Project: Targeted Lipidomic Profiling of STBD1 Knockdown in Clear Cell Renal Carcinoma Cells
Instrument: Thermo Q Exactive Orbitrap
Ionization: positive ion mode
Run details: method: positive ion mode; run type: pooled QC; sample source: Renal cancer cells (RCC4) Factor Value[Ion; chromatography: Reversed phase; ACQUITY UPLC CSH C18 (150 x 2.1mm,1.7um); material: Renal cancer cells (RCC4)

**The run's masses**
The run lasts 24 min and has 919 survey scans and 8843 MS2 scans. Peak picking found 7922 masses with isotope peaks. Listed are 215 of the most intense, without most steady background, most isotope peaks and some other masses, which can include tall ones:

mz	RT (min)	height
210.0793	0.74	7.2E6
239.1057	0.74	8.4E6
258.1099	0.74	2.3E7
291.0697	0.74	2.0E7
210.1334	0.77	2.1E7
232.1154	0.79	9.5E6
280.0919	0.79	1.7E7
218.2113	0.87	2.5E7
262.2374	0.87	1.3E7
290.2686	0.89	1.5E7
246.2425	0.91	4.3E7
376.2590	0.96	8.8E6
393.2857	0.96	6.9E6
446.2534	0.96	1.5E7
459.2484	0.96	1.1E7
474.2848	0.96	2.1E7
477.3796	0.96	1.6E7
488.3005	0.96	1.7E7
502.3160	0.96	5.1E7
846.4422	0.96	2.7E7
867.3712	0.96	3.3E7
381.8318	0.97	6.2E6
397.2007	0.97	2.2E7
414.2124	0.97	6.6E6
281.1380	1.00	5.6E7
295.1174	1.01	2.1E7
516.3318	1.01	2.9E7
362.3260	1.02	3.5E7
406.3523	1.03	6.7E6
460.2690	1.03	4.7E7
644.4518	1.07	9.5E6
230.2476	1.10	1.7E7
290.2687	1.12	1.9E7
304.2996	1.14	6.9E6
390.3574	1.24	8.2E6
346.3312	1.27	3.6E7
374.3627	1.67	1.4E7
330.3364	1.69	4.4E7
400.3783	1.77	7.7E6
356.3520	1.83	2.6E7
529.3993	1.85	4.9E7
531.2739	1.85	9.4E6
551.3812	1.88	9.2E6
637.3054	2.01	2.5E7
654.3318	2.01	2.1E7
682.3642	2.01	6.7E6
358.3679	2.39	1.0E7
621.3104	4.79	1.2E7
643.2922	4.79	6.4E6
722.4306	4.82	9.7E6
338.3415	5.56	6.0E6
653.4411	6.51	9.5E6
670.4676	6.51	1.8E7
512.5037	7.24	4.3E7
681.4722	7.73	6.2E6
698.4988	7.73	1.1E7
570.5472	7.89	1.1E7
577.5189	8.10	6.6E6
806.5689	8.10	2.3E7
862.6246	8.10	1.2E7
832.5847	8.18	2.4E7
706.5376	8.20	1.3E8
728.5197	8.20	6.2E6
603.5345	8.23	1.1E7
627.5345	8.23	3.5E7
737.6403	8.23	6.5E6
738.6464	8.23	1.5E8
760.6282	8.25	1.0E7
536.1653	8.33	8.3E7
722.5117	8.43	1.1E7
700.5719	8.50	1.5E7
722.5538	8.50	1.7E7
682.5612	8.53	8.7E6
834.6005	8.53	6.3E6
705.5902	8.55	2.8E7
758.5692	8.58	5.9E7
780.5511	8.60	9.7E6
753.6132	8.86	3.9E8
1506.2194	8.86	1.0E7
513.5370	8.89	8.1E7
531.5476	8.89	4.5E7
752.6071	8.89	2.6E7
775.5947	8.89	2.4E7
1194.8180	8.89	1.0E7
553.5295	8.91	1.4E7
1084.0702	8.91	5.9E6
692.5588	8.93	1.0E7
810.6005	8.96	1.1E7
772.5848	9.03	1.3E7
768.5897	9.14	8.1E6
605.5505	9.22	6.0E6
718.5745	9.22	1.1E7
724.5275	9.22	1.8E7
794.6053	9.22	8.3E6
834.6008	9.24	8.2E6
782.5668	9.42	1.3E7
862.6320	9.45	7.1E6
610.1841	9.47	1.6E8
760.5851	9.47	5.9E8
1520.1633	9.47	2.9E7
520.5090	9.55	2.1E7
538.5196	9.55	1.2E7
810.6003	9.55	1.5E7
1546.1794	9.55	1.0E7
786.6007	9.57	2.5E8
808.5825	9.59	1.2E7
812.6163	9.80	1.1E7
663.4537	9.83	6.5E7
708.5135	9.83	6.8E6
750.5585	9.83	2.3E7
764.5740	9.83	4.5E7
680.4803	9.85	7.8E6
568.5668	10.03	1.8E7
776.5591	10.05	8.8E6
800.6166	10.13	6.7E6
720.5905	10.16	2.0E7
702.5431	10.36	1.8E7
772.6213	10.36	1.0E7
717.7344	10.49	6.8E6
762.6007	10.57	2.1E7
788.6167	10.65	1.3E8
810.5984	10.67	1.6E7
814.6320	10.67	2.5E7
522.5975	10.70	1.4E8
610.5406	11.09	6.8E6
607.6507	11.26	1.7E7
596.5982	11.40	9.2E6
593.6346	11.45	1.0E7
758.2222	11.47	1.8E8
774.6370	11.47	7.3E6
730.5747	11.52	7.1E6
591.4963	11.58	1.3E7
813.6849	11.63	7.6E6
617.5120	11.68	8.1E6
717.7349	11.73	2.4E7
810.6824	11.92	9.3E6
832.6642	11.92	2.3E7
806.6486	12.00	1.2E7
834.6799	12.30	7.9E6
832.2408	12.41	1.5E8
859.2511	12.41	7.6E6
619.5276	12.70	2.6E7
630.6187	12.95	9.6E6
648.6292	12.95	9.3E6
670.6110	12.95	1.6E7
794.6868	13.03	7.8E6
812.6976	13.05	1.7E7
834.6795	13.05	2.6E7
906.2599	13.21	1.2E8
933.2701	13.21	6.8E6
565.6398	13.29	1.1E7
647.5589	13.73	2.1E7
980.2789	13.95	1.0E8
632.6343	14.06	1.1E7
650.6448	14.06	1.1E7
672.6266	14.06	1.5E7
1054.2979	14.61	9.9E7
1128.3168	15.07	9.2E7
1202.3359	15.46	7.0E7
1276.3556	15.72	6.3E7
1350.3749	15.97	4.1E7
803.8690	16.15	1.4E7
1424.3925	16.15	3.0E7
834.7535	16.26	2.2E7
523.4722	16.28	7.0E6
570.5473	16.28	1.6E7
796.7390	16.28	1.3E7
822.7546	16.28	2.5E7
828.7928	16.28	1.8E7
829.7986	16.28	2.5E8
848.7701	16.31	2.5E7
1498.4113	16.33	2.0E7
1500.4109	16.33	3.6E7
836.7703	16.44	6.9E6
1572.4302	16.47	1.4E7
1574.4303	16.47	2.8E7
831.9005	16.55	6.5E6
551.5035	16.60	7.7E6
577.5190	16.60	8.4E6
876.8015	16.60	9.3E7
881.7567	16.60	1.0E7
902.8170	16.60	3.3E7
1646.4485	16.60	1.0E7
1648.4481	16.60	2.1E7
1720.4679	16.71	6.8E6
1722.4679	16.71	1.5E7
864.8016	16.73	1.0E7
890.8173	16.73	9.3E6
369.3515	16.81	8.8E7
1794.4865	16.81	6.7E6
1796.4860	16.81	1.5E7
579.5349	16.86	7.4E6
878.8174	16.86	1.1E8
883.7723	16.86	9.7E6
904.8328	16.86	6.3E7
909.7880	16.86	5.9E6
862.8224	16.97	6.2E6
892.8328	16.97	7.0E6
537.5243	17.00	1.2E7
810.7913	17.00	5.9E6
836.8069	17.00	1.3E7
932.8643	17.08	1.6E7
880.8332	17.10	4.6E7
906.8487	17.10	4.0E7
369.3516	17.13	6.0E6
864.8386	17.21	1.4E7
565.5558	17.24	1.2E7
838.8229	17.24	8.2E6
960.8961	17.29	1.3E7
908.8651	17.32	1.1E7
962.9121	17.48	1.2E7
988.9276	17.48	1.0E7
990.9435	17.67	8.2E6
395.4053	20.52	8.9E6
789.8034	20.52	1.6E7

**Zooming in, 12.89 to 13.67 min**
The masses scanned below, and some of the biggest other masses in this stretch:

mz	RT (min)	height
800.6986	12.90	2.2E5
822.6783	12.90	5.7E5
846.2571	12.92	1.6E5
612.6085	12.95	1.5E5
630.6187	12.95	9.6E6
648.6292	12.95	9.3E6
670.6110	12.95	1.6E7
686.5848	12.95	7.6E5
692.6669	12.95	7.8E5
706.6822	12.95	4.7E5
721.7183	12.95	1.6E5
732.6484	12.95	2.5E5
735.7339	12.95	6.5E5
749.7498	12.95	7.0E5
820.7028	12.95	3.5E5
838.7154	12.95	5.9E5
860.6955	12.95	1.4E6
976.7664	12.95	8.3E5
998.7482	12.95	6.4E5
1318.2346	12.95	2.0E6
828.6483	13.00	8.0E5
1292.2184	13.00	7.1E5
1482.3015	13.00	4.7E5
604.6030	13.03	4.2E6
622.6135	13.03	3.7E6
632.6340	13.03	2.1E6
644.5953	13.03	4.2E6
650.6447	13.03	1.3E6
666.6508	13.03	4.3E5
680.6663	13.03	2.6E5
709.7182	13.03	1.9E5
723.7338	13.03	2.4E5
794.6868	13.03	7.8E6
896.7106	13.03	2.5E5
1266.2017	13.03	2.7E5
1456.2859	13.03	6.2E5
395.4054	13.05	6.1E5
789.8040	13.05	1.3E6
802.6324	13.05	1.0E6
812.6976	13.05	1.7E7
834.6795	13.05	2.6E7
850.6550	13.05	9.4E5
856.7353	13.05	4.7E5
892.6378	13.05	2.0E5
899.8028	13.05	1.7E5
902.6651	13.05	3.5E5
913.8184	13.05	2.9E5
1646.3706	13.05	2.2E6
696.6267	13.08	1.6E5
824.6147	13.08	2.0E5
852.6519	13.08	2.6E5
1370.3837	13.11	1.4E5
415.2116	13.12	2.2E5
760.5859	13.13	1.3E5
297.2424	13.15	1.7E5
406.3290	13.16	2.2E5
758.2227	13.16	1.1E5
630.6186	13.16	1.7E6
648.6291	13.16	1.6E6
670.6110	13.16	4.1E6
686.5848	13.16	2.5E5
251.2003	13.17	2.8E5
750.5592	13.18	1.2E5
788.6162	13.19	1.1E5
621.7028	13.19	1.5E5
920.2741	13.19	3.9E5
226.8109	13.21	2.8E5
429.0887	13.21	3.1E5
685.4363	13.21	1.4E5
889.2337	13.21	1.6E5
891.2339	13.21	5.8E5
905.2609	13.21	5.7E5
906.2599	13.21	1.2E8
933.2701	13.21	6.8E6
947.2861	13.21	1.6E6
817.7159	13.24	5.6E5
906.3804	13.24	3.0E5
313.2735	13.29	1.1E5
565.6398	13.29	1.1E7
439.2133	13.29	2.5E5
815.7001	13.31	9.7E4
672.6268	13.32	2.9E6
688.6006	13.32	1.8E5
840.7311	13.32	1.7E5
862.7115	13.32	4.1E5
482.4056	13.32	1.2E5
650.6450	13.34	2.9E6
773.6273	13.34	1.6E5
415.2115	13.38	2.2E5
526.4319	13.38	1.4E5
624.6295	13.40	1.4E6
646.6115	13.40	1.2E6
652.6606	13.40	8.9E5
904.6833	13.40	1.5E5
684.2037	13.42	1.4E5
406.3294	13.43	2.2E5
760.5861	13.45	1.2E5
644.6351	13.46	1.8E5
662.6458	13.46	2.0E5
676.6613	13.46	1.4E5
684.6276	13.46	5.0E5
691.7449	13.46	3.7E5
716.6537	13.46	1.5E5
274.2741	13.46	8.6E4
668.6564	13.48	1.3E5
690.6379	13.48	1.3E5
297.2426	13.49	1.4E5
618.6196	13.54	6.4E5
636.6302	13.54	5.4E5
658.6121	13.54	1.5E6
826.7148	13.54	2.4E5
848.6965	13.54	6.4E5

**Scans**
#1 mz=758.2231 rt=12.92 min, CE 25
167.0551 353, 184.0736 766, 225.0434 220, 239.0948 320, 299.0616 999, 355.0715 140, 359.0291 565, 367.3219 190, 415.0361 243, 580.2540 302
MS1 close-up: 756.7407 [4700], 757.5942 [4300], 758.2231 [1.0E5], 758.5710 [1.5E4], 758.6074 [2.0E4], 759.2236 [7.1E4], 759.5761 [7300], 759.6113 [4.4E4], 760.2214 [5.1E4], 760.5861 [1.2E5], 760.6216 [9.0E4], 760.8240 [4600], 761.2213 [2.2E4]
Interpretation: Reads as siloxane background ion. Confidence 0.95.

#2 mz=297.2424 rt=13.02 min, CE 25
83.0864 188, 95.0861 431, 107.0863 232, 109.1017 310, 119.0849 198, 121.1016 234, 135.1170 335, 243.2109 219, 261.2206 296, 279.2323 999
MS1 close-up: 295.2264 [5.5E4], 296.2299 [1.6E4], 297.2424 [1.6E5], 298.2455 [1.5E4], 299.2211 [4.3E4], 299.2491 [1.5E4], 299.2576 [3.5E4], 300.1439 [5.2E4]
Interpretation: Ion formula C18H33O3+; adduct and structure open. Confidence 1.00.
Peak assignments:
  83.0864: C6H11+
  95.0861: C7H11+
  107.0863: C8H11+
  109.1017: C8H13+
  121.1016: C9H13+
  135.1170: C10H15+
  243.2109: C18H27+ (3 H2O lost)
  279.2323: C18H31O2+ (H2O lost)

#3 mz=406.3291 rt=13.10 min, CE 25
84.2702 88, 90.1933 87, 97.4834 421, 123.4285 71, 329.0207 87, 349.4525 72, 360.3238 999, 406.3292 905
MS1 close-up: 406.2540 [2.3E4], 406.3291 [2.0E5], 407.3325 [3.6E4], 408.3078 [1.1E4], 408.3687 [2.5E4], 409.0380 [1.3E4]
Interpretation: Tentative composition C23H45NNaO3+. This scan alone may not settle the call.

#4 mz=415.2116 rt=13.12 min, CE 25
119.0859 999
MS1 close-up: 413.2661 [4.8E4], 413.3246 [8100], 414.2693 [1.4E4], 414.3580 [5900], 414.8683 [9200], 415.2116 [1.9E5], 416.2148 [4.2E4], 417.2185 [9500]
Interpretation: Tentative composition C24H31O6+. Confidence 0.59.
Candidates for C24H30O6 [M+H]+, with the chance of each:
  Dimethyldibenzylidene sorbitol, Cc1ccc(C2OC3COC(c4ccc(C)c(C)c4)OC3C(C(O)CO)O2)cc1C, p=0.28
  CCc1ccc(C2OC3COC(c4ccc(CC)cc4)OC3C(C(O)CO)O2)cc1, p=0.05
  not listed, p=0.67
Peak assignments:
  119.0859: C9H11+

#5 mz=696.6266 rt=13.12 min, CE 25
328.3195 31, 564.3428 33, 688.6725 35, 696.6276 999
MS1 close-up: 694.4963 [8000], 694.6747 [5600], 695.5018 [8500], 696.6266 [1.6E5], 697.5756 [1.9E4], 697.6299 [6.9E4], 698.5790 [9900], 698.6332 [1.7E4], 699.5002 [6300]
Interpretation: Ion formula C44H83NNaO3+; adduct and structure open. Another ion of the same compound would help confirm this.

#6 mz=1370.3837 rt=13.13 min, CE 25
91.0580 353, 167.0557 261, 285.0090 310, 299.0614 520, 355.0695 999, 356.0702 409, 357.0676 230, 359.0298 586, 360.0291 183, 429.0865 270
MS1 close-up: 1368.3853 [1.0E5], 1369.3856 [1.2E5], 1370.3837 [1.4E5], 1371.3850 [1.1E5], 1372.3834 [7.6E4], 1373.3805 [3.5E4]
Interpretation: Reads as siloxane background ion. Confidence 0.95.

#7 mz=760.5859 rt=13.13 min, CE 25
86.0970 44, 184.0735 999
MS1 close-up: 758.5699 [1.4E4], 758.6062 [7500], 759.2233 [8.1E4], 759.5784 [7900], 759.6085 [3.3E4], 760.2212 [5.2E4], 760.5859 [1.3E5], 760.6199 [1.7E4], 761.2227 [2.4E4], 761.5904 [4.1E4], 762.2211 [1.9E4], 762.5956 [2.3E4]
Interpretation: [M+H]+ of PC 34:1, C42H82NO8P (rule-based lipid annotation).
Peak assignments:
  86.0970: C5H12N+
  184.0735: C5H15NO4P+

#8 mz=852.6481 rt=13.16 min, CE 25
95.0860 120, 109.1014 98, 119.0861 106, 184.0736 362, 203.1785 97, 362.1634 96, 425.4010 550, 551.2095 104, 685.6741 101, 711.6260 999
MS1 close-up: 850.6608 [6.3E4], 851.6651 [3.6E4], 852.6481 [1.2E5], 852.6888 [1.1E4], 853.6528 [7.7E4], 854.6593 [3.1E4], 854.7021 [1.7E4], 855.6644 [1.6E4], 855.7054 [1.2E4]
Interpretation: Ion formula C49H91NO8P+; adduct and structure open.

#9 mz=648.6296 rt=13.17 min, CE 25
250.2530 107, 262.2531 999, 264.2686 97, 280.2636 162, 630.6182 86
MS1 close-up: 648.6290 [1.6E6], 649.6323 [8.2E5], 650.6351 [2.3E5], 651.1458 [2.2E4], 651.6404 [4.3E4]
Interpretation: C42H82NO3+; most likely C42H81NO3 as [M+H]+. No structure assigned. Confidence 1.00. Class: Fatty Acyls.
Peak assignments:
  250.2530: C17H32N+
  262.2531: C18H32N+

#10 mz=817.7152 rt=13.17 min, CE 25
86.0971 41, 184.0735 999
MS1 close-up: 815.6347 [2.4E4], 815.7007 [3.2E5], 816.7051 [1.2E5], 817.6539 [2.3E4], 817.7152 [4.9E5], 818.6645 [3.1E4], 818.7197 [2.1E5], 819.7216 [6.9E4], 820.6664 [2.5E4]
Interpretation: C47H98N2O6P+; most likely C47H97N2O6P as [M+H]+. No structure assigned. Confidence 0.89. Class: Sphingolipids.
Peak assignments:
  86.0971: C5H12N+
  184.0735: C5H15NO4P+

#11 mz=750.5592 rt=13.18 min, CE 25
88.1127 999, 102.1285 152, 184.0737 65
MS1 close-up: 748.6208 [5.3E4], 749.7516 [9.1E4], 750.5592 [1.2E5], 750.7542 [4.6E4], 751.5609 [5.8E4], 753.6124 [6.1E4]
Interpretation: Low-mass fragments fit 102.1285 C6H16N+, 88.1127 C5H14N+.

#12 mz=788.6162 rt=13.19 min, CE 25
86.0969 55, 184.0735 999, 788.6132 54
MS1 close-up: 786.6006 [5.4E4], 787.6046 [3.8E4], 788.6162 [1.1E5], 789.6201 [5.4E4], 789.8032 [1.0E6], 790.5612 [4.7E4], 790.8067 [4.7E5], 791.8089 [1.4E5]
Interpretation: Fragments are those of a phosphatidylcholine. Mass fits PC 36:1, C44H86NO8P, as [M+H]+. Only the total of carbons and double bonds is known.
Peak assignments:
  86.0969: C5H12N+
  184.0735: C5H15NO4P+
  788.6132: C44H87NO8P+ precursor

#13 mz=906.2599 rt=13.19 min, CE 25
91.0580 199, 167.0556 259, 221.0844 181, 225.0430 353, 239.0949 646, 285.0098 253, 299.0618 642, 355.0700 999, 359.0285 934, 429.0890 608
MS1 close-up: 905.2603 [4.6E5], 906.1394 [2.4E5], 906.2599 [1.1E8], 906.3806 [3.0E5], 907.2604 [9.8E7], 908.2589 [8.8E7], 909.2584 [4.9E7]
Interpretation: Reads as siloxane background ion. Confidence 0.95.

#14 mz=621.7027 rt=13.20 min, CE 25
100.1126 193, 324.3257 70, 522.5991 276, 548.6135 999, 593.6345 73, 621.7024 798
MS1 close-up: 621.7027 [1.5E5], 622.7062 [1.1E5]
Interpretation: C42H89N2+; most likely C42H88N2 as [M+H]+. No structure assigned. Confidence 0.74. Class: Organonitrogen compounds.
Peak assignments:
  100.1126: C6H14N+
  522.5991: C36H76N+ (C6H13N lost)
  548.6135: C38H78N+ (C4H11N lost)
  621.7024: C42H89N2+ precursor

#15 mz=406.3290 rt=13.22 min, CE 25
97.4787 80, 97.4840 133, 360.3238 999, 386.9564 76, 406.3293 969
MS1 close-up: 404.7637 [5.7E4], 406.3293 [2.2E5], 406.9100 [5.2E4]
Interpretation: Tentative composition C23H45NNaO3+. This scan alone may not settle the call.

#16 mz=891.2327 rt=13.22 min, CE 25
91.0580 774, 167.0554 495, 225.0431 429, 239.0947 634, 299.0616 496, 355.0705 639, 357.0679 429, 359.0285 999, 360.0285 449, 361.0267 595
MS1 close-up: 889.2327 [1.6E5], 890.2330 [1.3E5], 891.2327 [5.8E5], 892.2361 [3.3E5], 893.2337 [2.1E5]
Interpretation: Reads as siloxane background ion. Confidence 0.95.

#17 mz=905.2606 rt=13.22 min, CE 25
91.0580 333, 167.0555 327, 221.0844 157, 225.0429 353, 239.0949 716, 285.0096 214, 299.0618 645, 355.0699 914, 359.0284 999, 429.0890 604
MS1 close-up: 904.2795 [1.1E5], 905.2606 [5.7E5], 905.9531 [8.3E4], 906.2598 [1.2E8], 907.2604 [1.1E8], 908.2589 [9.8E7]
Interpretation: Reads as siloxane background ion. Confidence 0.95.

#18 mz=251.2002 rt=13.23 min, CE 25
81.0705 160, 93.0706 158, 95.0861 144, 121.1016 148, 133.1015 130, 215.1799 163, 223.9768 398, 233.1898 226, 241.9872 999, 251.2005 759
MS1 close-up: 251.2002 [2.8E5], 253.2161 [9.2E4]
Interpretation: Ion formula C16H27O2+; adduct and structure open.

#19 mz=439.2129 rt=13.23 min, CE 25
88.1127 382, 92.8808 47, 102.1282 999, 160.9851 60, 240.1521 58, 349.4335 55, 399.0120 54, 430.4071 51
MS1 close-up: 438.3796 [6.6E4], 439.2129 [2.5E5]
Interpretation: Candidate ion formulas, none certain: C27H27N4O2+ 0.41. Low-mass fragments fit 102.1282 C6H16N+, 88.1127 C5H14N+.

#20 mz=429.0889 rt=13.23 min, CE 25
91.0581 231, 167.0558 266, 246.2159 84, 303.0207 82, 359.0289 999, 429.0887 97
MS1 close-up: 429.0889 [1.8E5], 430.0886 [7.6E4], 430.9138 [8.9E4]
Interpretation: Reads as siloxane background ion. This scan alone may not settle the call. Confidence 0.93.

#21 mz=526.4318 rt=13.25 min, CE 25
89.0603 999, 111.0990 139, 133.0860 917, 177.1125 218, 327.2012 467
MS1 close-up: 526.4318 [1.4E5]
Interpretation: C27H60NO8+; most likely C27H56O8 as [M+NH4]+. No structure assigned. Confidence 0.98. Class: Organooxygen compounds.
Candidates for C27H56O8 [M+NH4]+, with the chance of each:
  CCCCCCCCCCCCCOCCOCCOCCOCCOCCOCCOCCO, p=0.19
  CCCCCCCCCCCC(C)OCCOCCOCCOCCOCCOCCOCCO (in silico), p=0.10
  not listed, p=0.71

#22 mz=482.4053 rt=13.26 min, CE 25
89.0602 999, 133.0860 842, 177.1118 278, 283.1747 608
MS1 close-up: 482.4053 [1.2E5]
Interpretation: C25H56NO7+; most likely C25H52O7 as [M+NH4]+. No structure assigned. Confidence 0.93. Class: Organooxygen compounds.
Candidates for C25H52O7 [M+NH4]+, with the chance of each:
  CCCCCCCCCCCCCOCCOCCOCCOCCOCCOCCO, p=0.28
  CCCCCCCCCCCC(C)OCCOCCOCCOCCOCCOCCO (in silico), p=0.06
  not listed, p=0.66

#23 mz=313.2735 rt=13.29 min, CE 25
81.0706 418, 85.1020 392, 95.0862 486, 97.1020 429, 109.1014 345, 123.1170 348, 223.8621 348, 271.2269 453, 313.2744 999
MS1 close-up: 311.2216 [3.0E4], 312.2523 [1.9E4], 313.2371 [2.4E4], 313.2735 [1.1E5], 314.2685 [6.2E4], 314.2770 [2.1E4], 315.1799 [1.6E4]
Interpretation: Ion formula C19H37O3+; adduct and structure open. Confidence 1.00. Class: Glycerolipids. Possibly formed in the source.
Peak assignments:
  81.0706: C6H9+
  85.1020: C6H13+
  95.0862: C7H11+
  97.1020: C7H13+
  109.1014: C8H13+
  123.1170: C9H15+
  313.2744: C19H37O3+ precursor

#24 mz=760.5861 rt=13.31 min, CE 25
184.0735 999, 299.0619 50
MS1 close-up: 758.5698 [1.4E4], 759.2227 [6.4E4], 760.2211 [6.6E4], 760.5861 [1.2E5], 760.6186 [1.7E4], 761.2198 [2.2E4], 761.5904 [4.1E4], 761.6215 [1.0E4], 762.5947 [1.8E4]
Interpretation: Lipid: PC 34:1 (C42H82NO8P, [M+H]+).
Peak assignments:
  184.0735: C5H15NO4P+

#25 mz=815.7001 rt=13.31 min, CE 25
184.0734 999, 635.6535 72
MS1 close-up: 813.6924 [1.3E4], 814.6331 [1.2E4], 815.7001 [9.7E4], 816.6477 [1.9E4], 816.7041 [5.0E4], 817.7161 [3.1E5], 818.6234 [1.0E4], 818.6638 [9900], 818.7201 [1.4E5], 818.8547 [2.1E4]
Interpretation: Lipid: SM 42:1;O2 (C47H95N2O6P, [M+H]+).
Peak assignments:
  184.0734: C5H15NO4P+
  635.6535: C46H83+

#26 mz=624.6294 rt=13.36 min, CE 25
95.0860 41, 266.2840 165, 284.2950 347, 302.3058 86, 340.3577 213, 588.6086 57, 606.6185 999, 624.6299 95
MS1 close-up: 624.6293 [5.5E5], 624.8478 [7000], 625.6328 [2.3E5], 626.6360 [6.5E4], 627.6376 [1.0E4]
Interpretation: Ion formula C40H82NO3+; adduct and structure open.

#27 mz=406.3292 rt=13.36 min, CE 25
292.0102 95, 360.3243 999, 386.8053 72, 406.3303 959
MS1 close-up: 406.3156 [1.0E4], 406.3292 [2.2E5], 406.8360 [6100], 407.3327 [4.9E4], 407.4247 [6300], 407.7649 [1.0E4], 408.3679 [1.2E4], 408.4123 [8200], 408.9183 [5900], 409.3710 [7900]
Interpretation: Ion formula C23H45NNaO3+; adduct and structure open. Confidence 0.92.
Candidates for C23H45NO3 [M+Na]+, with the chance of each:
  Serinolamide A, CCCCCCCCCCCCCC=CCCC(=O)N(C)C(CO)COC, p=0.13
  11-(dodecanoylamino)undecanoic acid, CCCCCCCCCCCC(=O)NCCCCCCCCCCC(=O)O, p=0.04
  not listed, p=0.83
Peak assignments:
  360.3243: C22H43NNaO+ (CH2O2 lost)
  406.3303: C23H45NNaO3+ precursor

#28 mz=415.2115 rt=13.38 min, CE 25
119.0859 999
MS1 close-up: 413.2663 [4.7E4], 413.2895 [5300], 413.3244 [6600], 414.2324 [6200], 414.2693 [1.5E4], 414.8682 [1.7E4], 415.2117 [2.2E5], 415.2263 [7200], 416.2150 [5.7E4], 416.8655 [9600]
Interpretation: Ion formula C24H31O6+; adduct and structure open. Confidence 0.99.
Peak assignments:
  119.0859: C9H11+

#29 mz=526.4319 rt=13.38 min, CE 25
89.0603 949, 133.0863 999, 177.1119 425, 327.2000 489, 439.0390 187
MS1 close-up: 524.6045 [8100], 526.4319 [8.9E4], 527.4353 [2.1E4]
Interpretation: C27H60NO8+; most likely C27H56O8 as [M+NH4]+. No structure assigned. Confidence 0.98. Class: Organooxygen compounds.
Candidates for C27H56O8 [M+NH4]+, with the chance of each:
  CCCCCCCCCCCCCOCCOCCOCCOCCOCCOCCOCCO, p=0.19
  CCCCCCCCCCCC(C)OCCOCCOCCOCCOCCOCCOCCO (in silico), p=0.10
  not listed, p=0.71

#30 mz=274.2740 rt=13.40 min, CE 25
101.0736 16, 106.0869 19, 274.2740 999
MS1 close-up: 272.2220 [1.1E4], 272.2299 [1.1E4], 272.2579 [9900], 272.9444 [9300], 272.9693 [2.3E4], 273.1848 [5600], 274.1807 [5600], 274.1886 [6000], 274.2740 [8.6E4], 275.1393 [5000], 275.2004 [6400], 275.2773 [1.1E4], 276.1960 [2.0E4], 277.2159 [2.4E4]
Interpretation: Tentative composition C16H36NO2+. This scan alone may not settle the call. Confidence 0.90.
Peak assignments:
  106.0869: C4H12NO2+
  274.2740: C16H36NO2+ precursor

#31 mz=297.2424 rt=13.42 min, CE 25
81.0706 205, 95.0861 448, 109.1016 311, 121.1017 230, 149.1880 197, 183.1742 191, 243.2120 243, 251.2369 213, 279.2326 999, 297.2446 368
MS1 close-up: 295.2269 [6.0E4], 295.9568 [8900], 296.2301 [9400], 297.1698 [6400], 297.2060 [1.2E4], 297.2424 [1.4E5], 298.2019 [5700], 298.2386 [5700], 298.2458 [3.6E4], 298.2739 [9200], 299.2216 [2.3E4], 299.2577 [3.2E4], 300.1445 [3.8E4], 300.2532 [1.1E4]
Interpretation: Ion formula C18H33O3+; adduct and structure open. Confidence 1.00.
Peak assignments:
  81.0706: C6H9+
  95.0861: C7H11+
  109.1016: C8H13+
  121.1017: C9H13+
  183.1742: C12H23O+
  243.2120: C18H27+ (3 H2O lost)
  279.2326: C18H31O2+ (H2O lost)
  297.2446: C18H33O3+ precursor

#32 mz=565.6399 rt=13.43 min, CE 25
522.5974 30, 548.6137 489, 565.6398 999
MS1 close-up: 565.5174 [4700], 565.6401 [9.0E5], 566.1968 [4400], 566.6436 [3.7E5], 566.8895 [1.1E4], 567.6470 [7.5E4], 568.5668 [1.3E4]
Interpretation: C38H81N2+; most likely C38H80N2 as [M+H]+. No structure assigned. Confidence 0.98. Class: Organonitrogen compounds.
Peak assignments:
  548.6137: C38H78N+ (NH3 lost)
  565.6398: C38H81N2+ precursor

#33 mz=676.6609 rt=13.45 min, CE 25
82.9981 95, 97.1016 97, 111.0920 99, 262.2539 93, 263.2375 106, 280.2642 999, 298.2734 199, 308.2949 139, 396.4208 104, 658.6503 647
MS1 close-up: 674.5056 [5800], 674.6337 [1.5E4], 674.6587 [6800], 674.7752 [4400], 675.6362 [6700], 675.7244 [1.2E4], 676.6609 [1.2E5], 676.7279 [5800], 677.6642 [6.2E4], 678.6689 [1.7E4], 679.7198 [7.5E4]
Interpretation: C44H86NO3+; most likely C44H85NO3 as [M+H]+. No structure assigned. Confidence 0.91.
Peak assignments:
  97.1016: C7H13+
  262.2539: C18H32N+
  263.2375: C18H31O+
  280.2642: C18H34NO+
  396.4208: C26H54NO+

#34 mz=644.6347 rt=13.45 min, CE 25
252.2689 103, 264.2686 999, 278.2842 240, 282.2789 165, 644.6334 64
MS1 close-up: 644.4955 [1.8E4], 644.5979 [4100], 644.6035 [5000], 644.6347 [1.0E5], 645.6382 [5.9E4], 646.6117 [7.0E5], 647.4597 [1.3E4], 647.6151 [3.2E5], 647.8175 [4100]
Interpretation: Fragments are those of a ceramide. Mass fits Cer 18:1;O2/25:1, C43H83NO3, as [M+H-H2O]+.
Peak assignments:
  252.2689: C17H34N+
  644.6334: C43H82NO2+ precursor

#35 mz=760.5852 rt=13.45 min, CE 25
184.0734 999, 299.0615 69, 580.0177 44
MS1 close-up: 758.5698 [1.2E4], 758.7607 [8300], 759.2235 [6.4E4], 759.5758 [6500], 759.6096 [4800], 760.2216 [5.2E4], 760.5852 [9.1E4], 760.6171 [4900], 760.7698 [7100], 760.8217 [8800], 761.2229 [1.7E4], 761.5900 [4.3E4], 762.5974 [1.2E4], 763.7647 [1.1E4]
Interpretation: [M+H]+ of PC 34:1, C42H82NO8P (rule-based lipid annotation).
Peak assignments:
  184.0734: C5H15NO4P+

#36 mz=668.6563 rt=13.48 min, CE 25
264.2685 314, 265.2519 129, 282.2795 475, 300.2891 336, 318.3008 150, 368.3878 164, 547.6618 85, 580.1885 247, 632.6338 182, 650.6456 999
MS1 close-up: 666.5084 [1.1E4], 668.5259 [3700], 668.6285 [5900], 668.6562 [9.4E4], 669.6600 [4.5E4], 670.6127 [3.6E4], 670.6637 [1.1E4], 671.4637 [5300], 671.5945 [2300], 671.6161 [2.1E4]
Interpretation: Tentatively the lipid Cer 42:0;O3 (C42H85NO4, [M+H]+). Confidence 0.70.
Peak assignments:
  282.2795: C18H36NO+
  318.3008: C18H40NO3+
  650.6456: C42H84NO3+ (H2O lost)

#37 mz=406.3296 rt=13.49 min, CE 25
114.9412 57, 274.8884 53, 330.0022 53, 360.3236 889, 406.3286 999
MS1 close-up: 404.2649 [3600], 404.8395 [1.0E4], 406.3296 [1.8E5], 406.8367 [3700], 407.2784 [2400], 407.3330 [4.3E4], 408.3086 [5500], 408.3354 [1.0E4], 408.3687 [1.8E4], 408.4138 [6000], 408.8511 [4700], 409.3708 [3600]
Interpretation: Tentative composition C23H45NNaO3+. This scan alone may not settle the call.

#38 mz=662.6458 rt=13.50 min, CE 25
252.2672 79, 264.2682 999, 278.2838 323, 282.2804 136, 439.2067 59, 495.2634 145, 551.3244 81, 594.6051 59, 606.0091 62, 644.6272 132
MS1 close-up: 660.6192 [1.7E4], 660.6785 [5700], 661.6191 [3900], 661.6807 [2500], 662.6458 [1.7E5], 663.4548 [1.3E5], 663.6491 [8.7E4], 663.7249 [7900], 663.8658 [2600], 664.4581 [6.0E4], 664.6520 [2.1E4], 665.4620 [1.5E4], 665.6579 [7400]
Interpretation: Appears at about the same time as scan 34, and together they fit one molecule, C43H83NO3, as [M+H-H2O]+ there and [M+H]+ here. Lipid: Cer 43:2;O2 (C43H83NO3, [M+H]+).
Peak assignments:
  282.2804: C18H36NO+

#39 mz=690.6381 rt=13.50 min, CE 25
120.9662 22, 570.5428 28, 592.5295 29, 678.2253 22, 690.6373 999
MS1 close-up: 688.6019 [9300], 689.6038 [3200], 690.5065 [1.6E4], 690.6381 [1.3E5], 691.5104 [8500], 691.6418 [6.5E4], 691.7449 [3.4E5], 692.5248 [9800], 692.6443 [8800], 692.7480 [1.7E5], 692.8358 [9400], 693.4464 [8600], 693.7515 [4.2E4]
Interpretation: Elutes with scan 36, and the two masses fit one molecule, C42H85NO4, as [M+H]+ there and [M+Na]+ here. The ion is then C42H85NNaO4+.

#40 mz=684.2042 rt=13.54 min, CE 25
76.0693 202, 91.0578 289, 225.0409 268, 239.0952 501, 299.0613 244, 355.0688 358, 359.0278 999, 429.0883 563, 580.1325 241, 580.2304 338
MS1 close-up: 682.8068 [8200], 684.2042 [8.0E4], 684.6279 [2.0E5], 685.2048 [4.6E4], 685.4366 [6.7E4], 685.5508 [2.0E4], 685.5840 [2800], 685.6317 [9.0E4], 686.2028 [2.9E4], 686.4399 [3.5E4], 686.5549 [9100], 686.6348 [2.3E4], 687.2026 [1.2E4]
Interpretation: Reads as siloxane background ion. Confidence 0.95. The spectrum may be mixed.

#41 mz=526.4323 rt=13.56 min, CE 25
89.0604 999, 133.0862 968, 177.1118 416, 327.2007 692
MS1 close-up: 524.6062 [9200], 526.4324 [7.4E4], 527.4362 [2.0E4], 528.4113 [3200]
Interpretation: C27H60NO8+; most likely C27H56O8 as [M+NH4]+. No structure assigned. Confidence 0.99. Class: Organooxygen compounds.
Candidates for C27H56O8 [M+NH4]+, with the chance of each:
  CCCCCCCCCCCCCOCCOCCOCCOCCOCCOCCOCCO, p=0.19
  CCCCCCCCCCCC(C)OCCOCCOCCOCCOCCOCCOCCO (in silico), p=0.10
  not listed, p=0.71

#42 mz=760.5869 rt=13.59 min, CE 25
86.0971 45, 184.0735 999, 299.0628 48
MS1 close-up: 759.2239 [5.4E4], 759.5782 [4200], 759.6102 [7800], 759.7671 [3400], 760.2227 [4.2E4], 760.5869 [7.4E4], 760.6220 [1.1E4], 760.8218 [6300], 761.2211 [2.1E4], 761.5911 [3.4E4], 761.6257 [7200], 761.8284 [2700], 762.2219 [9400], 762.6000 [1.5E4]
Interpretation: Level 3: PC 34:1 | C42H82NO8P | [M+H]+.
Peak assignments:
  86.0971: C5H12N+
  184.0735: C5H15NO4P+

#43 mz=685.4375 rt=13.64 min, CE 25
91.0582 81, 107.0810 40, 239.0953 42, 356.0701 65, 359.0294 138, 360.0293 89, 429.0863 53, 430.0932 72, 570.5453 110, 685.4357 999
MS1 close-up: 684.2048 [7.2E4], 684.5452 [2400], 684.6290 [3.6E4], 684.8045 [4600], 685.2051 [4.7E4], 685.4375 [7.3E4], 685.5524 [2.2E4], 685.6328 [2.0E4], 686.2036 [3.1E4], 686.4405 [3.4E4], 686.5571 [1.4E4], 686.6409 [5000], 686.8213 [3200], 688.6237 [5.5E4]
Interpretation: Reads as siloxane background ion. Confidence 0.95. The spectrum may be mixed.

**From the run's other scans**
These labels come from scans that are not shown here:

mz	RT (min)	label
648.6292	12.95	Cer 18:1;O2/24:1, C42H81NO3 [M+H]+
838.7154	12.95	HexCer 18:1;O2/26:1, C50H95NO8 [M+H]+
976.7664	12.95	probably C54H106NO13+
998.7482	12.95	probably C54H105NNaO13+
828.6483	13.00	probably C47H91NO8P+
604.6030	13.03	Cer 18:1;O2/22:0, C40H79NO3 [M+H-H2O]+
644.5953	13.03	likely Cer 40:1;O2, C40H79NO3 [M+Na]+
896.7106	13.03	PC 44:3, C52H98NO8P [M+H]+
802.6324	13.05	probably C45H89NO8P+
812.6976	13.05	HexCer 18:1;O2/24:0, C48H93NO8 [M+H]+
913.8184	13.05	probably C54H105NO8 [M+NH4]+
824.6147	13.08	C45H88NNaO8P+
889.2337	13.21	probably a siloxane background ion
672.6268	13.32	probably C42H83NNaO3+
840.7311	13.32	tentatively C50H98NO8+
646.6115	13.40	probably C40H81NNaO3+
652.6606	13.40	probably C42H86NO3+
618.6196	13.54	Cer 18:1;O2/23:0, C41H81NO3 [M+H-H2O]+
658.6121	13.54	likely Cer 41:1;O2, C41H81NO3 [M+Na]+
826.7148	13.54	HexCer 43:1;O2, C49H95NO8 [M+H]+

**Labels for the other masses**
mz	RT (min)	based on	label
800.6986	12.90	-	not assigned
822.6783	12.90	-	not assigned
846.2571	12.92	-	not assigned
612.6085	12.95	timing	probably [M+H-2H2O]+ of the molecule that gives 648.6292 (Cer 18:1;O2/24:1)
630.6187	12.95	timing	probably [M+H-H2O]+ of the molecule that gives 648.6292 (Cer 18:1;O2/24:1)
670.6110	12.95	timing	probably [M+Na]+ of the molecule that gives 648.6292 (Cer 18:1;O2/24:1)
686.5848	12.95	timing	probably [M+K]+ of the molecule that gives 648.6292 (Cer 18:1;O2/24:1)
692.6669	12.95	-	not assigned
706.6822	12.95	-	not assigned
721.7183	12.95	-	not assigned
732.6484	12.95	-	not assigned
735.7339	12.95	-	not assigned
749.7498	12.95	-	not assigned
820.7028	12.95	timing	probably [M+H-H2O]+ of the molecule that gives 838.7154 (HexCer 18:1;O2/26:1)
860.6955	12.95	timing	probably [M+Na]+ of the molecule that gives 838.7154 (HexCer 18:1;O2/26:1)
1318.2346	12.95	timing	probably [2M+Na]+ of the molecule that gives 648.6292 (Cer 18:1;O2/24:1)
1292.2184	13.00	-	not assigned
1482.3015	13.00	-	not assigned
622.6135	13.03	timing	probably [M+H]+ of the molecule that gives 644.5953 (likely Cer 40:1;O2)
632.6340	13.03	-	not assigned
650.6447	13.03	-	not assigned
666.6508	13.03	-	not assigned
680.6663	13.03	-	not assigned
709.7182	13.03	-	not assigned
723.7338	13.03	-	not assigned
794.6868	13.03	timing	probably [M+H-H2O]+ of the molecule that gives 812.6976 (HexCer 18:1;O2/24:0)
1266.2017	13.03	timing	probably [2M+Na]+ of the molecule that gives 644.5953 (likely Cer 40:1;O2)
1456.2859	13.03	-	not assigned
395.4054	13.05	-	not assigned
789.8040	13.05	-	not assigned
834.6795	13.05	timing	probably [M+Na]+ of the molecule that gives 812.6976 (HexCer 18:1;O2/24:0)
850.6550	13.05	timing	probably [M+K]+ of the molecule that gives 812.6976 (HexCer 18:1;O2/24:0)
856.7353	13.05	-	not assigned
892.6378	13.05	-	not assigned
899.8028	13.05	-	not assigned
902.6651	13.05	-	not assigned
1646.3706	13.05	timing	probably [2M+Na]+ of the molecule that gives 812.6976 (HexCer 18:1;O2/24:0)
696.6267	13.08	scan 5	probably C44H83NNaO3+
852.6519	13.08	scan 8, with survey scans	probably an isotope peak of 850.6550, and not the ion that its scan alone suggests
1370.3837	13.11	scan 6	probably a siloxane background ion
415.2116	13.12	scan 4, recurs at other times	tentatively C24H31O6+ (perhaps background, or a peak's tail)
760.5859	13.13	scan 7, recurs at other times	PC 34:1, C42H82NO8P [M+H]+ (perhaps background, or a peak's tail)
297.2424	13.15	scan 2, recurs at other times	C18H33O3+ (perhaps background, or a peak's tail)
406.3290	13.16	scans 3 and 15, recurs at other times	tentatively C23H45NNaO3+ (perhaps background, or a peak's tail)
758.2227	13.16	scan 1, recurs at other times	probably a siloxane background ion (perhaps background, or a peak's tail)
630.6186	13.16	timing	probably [M+H-H2O]+ of the molecule that gives 648.6291 (C42H81NO3)
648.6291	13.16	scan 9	probably C42H81NO3 [M+H]+
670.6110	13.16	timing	probably [M+Na]+ of the molecule that gives 648.6291 (C42H81NO3)
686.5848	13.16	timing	probably [M+K]+ of the molecule that gives 648.6291 (C42H81NO3)
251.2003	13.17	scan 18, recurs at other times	probably C16H27O2+ (perhaps background, or a peak's tail)
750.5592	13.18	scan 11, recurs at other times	not assigned (perhaps background, or a peak's tail)
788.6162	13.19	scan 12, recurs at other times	PC 36:1, C44H86NO8P [M+H]+ (perhaps background, or a peak's tail)
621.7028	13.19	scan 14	probably C42H88N2 [M+H]+
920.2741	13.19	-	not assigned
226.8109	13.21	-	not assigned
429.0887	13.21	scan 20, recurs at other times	probably a siloxane background ion (perhaps background, or a peak's tail)
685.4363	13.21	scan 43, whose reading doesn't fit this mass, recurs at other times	not assigned (perhaps background, or a peak's tail)
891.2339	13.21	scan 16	probably a siloxane background ion
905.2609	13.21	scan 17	probably a siloxane background ion
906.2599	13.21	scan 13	probably a siloxane background ion
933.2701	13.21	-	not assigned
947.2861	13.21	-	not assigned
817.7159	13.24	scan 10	probably C47H97N2O6P [M+H]+
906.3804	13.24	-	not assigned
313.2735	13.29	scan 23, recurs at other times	C19H37O3+ (perhaps background, or a peak's tail)
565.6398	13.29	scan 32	probably C38H80N2 [M+H]+
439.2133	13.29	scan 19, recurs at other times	not assigned (perhaps background, or a peak's tail)
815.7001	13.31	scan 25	SM 42:1;O2, C47H95N2O6P [M+H]+
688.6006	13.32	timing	probably [M+K]+ of the molecule that gives 672.6268 (C42H83NO3)
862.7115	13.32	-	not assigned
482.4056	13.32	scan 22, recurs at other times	probably C25H52O7 [M+NH4]+ (perhaps background, or a peak's tail)
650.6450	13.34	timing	probably [M+H]+ of the molecule that gives 672.6268 (C42H83NO3)
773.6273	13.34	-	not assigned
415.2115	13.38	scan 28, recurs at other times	C24H31O6+ (perhaps background, or a peak's tail)
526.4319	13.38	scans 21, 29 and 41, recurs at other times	probably C27H56O8 [M+NH4]+ (perhaps background, or a peak's tail)
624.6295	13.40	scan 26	probably C40H82NO3+
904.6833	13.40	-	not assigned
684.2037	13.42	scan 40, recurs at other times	probably a siloxane background ion (perhaps background, or a peak's tail)
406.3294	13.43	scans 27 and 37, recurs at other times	C23H45NNaO3+ (perhaps background, or a peak's tail)
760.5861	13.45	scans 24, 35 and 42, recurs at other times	PC 34:1, C42H82NO8P [M+H]+ (perhaps background, or a peak's tail)
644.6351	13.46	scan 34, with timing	probably [M+H-H2O]+ of the molecule that gives 662.6458 (Cer 43:2;O2)
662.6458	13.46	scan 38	Cer 43:2;O2, C43H83NO3 [M+H]+
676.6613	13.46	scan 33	probably C44H85NO3 [M+H]+
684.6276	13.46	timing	probably [M+Na]+ of the molecule that gives 662.6458 (Cer 43:2;O2)
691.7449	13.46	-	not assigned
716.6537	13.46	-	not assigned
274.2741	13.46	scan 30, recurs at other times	tentatively C16H36NO2+ (perhaps background, or a peak's tail)
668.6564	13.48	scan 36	tentatively Cer 42:0;O3, C42H85NO4 [M+H]+
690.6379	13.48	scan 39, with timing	probably [M+Na]+ of the molecule that gives 668.6564 (tentatively Cer 42:0;O3)
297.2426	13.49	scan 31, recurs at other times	C18H33O3+ (perhaps background, or a peak's tail)
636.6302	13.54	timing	probably [M+H]+ of the molecule that gives 658.6121 (likely Cer 41:1;O2)
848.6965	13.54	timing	probably [M+Na]+ of the molecule that gives 826.7148 (HexCer 43:1;O2)

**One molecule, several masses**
- At 12.95 min, 6 masses probably come from one molecule, Cer 18:1;O2/24:1 (C42H81NO3): 648.6292 [M+H]+, 670.6110 [M+Na]+, 686.5848 [M+K]+, 630.6187 [M+H-H2O]+, 612.6085 [M+H-2H2O]+ and 1318.2346 [2M+Na]+.
- At 12.95 min, 3 masses probably come from one molecule, HexCer 18:1;O2/26:1 (C50H95NO8): 838.7154 [M+H]+, 860.6955 [M+Na]+ and 820.7028 [M+H-H2O]+.
- At 13.03 min, 3 masses probably come from one molecule, likely Cer 40:1;O2 (C40H79NO3): 644.5953 [M+Na]+, 622.6135 [M+H]+ and 1266.2017 [2M+Na]+.
- At 13.05 min, 5 masses probably come from one molecule, HexCer 18:1;O2/24:0 (C48H93NO8): 812.6976 [M+H]+, 834.6795 [M+Na]+, 850.6550 [M+K]+, 794.6868 [M+H-H2O]+ and 1646.3706 [2M+Na]+.
- At 13.16 min, 4 masses probably come from one molecule, C42H81NO3: 648.6291 [M+H]+, 670.6110 [M+Na]+, 686.5848 [M+K]+ and 630.6186 [M+H-H2O]+.
- At 13.32 min, 3 masses probably come from one molecule, C42H83NO3: 672.6268 [M+Na]+, 650.6450 [M+H]+ and 688.6006 [M+K]+.
- At 13.46 min, 3 masses probably come from one molecule, Cer 43:2;O2 (C43H83NO3): 662.6458 [M+H]+, 684.6276 [M+Na]+ and 644.6351 [M+H-H2O]+.
- At 13.48 min, 2 masses probably come from one molecule, tentatively Cer 42:0;O3 (C42H85NO4): 668.6564 [M+H]+ and 690.6379 [M+Na]+.
- At 13.54 min, 2 masses probably come from one molecule, likely Cer 41:1;O2 (C41H81NO3): 658.6121 [M+Na]+ and 636.6302 [M+H]+.
- At 13.54 min, 2 masses probably come from one molecule, HexCer 43:1;O2 (C49H95NO8): 826.7148 [M+H]+ and 848.6965 [M+Na]+.